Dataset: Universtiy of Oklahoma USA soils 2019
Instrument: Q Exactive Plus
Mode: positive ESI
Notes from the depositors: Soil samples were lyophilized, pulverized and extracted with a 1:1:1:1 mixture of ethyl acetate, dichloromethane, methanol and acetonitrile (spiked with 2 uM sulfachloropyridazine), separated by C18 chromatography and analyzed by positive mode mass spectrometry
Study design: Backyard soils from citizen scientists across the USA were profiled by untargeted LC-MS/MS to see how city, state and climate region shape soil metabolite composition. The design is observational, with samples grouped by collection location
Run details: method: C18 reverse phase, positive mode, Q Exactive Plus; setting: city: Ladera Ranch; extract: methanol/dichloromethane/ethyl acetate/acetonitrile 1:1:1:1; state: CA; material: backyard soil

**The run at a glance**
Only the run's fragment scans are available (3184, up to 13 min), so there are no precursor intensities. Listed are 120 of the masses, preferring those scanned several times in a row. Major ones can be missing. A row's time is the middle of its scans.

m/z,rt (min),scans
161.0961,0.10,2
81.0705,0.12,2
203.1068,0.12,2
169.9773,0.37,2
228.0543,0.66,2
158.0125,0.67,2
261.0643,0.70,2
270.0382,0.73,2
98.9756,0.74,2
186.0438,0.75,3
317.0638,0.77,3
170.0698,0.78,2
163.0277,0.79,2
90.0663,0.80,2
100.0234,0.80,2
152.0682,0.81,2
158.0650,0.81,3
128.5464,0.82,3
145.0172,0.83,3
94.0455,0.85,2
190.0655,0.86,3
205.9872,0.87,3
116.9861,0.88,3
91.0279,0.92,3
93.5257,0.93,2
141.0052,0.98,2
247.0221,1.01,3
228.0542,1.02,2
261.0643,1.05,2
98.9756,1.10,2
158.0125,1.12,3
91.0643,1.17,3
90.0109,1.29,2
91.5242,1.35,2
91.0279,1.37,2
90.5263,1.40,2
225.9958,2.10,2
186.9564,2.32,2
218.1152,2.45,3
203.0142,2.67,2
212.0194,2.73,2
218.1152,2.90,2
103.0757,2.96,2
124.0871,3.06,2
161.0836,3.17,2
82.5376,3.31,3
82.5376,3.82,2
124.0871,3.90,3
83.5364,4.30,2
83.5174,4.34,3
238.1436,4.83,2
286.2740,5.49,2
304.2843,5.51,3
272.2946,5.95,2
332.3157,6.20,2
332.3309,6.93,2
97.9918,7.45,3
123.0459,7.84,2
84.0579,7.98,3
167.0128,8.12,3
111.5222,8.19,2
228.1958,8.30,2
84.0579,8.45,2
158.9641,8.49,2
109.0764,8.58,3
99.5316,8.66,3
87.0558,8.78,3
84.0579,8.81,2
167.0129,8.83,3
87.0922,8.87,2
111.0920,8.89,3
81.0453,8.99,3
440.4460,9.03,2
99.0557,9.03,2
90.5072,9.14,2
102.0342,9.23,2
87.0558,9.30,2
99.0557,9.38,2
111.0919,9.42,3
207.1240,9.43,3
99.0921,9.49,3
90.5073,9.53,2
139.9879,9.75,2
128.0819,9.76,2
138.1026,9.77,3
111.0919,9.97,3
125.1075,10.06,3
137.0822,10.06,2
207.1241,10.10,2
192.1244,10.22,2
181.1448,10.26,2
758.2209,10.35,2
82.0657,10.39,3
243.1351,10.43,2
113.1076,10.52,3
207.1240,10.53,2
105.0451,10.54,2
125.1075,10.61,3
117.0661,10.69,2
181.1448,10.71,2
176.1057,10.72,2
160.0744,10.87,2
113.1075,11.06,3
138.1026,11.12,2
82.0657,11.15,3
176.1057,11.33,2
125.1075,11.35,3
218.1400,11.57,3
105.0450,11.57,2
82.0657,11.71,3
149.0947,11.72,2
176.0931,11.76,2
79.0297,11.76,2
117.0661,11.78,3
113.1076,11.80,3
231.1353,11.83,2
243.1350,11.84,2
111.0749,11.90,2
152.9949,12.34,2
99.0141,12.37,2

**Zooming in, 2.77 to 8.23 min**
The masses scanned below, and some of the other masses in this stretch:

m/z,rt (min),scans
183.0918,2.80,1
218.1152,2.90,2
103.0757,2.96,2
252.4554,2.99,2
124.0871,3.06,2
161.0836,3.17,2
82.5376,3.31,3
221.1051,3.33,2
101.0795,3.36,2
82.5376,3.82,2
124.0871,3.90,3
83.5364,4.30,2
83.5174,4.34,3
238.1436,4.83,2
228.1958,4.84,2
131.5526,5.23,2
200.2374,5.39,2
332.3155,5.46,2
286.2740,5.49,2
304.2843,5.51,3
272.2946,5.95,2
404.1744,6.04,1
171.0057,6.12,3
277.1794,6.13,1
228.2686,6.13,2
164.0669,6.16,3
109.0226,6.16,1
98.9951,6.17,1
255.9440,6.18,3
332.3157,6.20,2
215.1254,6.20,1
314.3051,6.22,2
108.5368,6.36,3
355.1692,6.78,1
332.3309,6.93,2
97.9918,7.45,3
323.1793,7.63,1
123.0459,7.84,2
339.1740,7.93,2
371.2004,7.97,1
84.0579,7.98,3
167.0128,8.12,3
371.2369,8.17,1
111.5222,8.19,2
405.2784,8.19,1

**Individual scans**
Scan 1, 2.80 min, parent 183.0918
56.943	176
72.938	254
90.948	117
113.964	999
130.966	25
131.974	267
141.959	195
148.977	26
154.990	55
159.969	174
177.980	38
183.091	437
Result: Reads as inorganic or metal-containing ion.

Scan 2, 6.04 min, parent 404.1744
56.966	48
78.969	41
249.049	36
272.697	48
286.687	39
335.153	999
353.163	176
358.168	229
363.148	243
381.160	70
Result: Precursor loses CH2O2 to 358.168. Ranked ion formulas (unconfirmed): C18H30NO7S+ 0.36; C21H27ClN3O3+ 0.12.

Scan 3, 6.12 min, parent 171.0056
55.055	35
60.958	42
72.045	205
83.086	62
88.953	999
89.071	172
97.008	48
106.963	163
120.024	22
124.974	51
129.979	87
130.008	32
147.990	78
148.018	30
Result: The ion is C8H4NaO3+. This ion alone may not settle the call. Much of the strong signal is not assigned to this ion.

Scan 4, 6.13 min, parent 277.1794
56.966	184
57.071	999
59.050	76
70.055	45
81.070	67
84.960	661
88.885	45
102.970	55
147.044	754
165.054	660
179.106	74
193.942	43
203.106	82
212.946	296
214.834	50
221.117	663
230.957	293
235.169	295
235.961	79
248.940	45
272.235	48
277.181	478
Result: [M+H]+ of C17H24O3; best candidate, uncertain: 3,5-Di-tert-butyl-4-hydroxycinnamic acid, (E)-, CC(C)(C)c1cc(C=CC(=O)O)cc(C(C)(C)C)c1O.
Structure candidates for C17H24O3 [M+H]+, most likely first: 3,5-Di-tert-butyl-4-hydroxycinnamic acid, (E)-, CC(C)(C)c1cc(C=CC(=O)O)cc(C(C)(C)C)c1O (64%); none of these (36%)
Fragment ions: m/z 277.181 precursor; m/z 235.169 C15H23O2+ (C2H2O lost); m/z 221.117 C13H17O3+ (C4H8 lost); m/z 179.106 C11H15O2+ (C6H10O lost); m/z 165.054 C9H9O3+; m/z 147.044 C9H7O2+; m/z 81.070 C6H9+; m/z 59.050 C3H7O+; m/z 57.071 C4H9+

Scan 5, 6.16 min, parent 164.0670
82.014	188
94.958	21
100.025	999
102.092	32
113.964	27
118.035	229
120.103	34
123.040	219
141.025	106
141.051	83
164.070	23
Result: Reads as magnesium adduct ion (MgC6H10N3O+).

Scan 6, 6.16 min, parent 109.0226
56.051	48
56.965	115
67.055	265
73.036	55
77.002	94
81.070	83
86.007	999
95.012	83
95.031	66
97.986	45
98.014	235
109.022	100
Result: No annotation.

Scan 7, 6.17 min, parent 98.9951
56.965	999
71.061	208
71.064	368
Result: Reads as inorganic or metal-containing ion. This scan alone may not settle the call.

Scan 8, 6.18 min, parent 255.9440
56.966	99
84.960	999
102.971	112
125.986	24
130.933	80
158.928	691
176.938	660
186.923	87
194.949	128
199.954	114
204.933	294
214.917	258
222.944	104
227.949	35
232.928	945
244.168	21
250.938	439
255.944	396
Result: Reads as inorganic or metal-containing ion.

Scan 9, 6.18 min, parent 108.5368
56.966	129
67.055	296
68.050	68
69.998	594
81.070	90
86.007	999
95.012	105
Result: Not annotated.

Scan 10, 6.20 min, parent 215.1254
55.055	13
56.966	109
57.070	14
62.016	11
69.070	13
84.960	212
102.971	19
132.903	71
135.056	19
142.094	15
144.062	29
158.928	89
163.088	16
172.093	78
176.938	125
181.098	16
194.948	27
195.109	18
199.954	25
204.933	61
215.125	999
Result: Reads as inorganic or metal-containing ion. This scan alone may not settle the call.

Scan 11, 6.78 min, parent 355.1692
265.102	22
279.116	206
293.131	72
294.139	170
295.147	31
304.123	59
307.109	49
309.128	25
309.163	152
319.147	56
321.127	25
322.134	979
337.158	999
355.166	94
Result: [M+H]+ of C25H22O2; best candidate, uncertain: Cc1ccc2c(C(=O)O)c(C)c(C)c(-c3ccc4ccccc4c3)c2c1C.
Structure candidates for C25H22O2 [M+H]+, most likely first: Cc1ccc2c(C(=O)O)c(C)c(C)c(-c3ccc4ccccc4c3)c2c1C (56%); none of these (44%)
Fragment ions: m/z 355.166 precursor; m/z 337.158 C25H21O+ (H2O lost); m/z 322.134 C24H18O+•; m/z 319.147 C25H19+ (2 H2O lost); m/z 309.163 C24H21+ (CH2O2 lost); m/z 294.139 C23H18+•; m/z 279.116 C22H15+ (C3H8O2 lost)

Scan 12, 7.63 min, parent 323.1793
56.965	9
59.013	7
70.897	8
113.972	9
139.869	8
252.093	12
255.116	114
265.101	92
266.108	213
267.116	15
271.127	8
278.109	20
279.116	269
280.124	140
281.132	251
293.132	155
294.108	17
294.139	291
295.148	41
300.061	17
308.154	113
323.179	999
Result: Precursor loses C2H4 to 295.148, C3H6 to 281.132, C5H8 to 255.116. Ranked ion formulas (unconfirmed): C25H23+ 0.76; C17H27N2O2S+ 0.12. Under C25H23+: assigned product ions: 295.148 C23H19+, 293.132 C23H17+, 281.132 C22H17+, 279.116 C22H15+, 267.116 C21H15+, 265.101 C21H13+, 255.116 C20H15+.

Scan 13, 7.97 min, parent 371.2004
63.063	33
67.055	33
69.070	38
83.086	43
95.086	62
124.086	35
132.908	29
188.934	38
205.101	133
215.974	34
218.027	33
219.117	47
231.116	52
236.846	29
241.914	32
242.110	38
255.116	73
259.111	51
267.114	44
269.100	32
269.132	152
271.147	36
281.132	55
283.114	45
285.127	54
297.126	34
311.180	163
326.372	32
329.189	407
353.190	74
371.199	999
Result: Precursor loses H2O to 353.190, C2H2O to 329.189, C2H4O2 to 311.180. Ranked ion formulas (unconfirmed): C26H27O2+ 0.87. Under C26H27O2+: fragment formulas: 353.190 C26H25O+, 329.189 C24H25O+, 311.180 C24H23+, 285.127 C21H17O+, 283.114 C21H15O+, 281.132 C22H17+, 269.132 C21H17+, 259.111 C19H15O+, 255.116 C20H15+, 231.116 C18H15+, 219.117 C17H15+, 205.101 C16H13+, 95.086 C7H11+, 83.086 C6H11+, 69.070 C5H9+, 67.055 C5H7+.

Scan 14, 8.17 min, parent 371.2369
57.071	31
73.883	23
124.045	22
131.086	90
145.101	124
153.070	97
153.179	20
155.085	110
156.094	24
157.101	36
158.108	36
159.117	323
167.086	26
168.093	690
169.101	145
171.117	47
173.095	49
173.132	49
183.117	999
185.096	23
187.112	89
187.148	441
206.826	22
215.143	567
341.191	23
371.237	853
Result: Formula only (level 4): ion C27H31O+; adduct uncertain.
Fragment ions: m/z 371.237 precursor; m/z 215.143 C15H19O+; m/z 187.148 C14H19+; m/z 187.112 C13H15O+; m/z 183.117 C14H15+; m/z 173.132 C13H17+; m/z 173.095 C12H13O+; m/z 171.117 C13H15+; m/z 169.101 C13H13+; m/z 168.093 C13H12+•; m/z 159.117 C12H15+; m/z 155.085 C12H11+; m/z 153.070 C12H9+; m/z 145.101 C11H13+; m/z 131.086 C10H11+

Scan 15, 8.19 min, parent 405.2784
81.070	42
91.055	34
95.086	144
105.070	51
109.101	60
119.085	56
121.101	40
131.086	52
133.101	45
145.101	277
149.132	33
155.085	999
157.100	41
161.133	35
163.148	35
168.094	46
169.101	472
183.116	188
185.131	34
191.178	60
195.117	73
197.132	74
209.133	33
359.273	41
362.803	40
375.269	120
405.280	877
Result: Ion formula probably C28H37O2+.
Fragment ions: m/z 405.280 precursor; m/z 375.269 C27H35O+ (CH2O lost); m/z 359.273 C27H35+ (CH2O2 lost); m/z 197.132 C15H17+; m/z 195.117 C15H15+; m/z 183.116 C14H15+; m/z 169.101 C13H13+; m/z 155.085 C12H11+; m/z 145.101 C11H13+; m/z 133.101 C10H13+; m/z 131.086 C10H11+; m/z 121.101 C9H13+; m/z 119.085 C9H11+; m/z 109.101 C8H13+; m/z 105.070 C8H9+; m/z 95.086 C7H11+; m/z 81.070 C6H9+

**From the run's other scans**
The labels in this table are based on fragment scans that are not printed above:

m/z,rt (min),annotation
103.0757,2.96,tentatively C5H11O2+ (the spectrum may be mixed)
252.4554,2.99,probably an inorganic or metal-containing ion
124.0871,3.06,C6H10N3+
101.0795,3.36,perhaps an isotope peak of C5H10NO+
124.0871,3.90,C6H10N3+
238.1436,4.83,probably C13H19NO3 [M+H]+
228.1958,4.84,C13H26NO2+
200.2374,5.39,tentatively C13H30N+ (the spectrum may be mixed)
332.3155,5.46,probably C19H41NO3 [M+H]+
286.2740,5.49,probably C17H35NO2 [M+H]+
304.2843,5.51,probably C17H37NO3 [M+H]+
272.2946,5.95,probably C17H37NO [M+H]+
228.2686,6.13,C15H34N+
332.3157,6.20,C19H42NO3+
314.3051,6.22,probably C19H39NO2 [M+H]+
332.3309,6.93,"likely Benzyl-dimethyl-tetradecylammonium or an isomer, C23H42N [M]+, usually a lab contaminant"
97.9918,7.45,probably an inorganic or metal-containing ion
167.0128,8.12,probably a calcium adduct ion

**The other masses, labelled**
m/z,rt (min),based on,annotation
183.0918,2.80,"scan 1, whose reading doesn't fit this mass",unlabelled
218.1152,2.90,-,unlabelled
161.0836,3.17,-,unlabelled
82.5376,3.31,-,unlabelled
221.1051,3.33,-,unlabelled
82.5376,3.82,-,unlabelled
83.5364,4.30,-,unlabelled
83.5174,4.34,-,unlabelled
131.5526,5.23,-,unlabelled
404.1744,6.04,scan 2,unlabelled
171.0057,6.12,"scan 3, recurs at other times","probably C8H4NaO3+ (the spectrum may be mixed) (perhaps background, or a peak's tail)"
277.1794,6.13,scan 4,"tentatively 3,5-Di-tert-butyl-4-hydroxycinnamic acid, (E)-, C17H24O3 [M+H]+, usually a lab contaminant"
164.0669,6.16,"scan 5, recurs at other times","probably a magnesium adduct ion (perhaps background, or a peak's tail)"
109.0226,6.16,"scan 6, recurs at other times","unlabelled (perhaps background, or a peak's tail)"
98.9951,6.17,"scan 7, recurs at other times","probably an inorganic or metal-containing ion (perhaps background, or a peak's tail)"
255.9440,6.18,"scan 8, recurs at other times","probably an inorganic or metal-containing ion (perhaps background, or a peak's tail)"
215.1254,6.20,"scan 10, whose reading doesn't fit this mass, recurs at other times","unlabelled (perhaps background, or a peak's tail)"
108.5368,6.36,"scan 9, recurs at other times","unlabelled (perhaps background, or a peak's tail)"
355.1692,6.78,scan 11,"tentatively Cc1ccc2c(C(=O)O)c(C)c(C)c(-c3ccc4ccccc4c3)c2c1C, C25H22O2 [M+H]+"
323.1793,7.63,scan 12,unlabelled
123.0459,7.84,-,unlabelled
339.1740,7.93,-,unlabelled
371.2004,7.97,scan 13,unlabelled
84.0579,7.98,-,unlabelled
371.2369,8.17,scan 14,C27H31O+
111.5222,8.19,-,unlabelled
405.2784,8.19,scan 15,tentatively C28H37O2+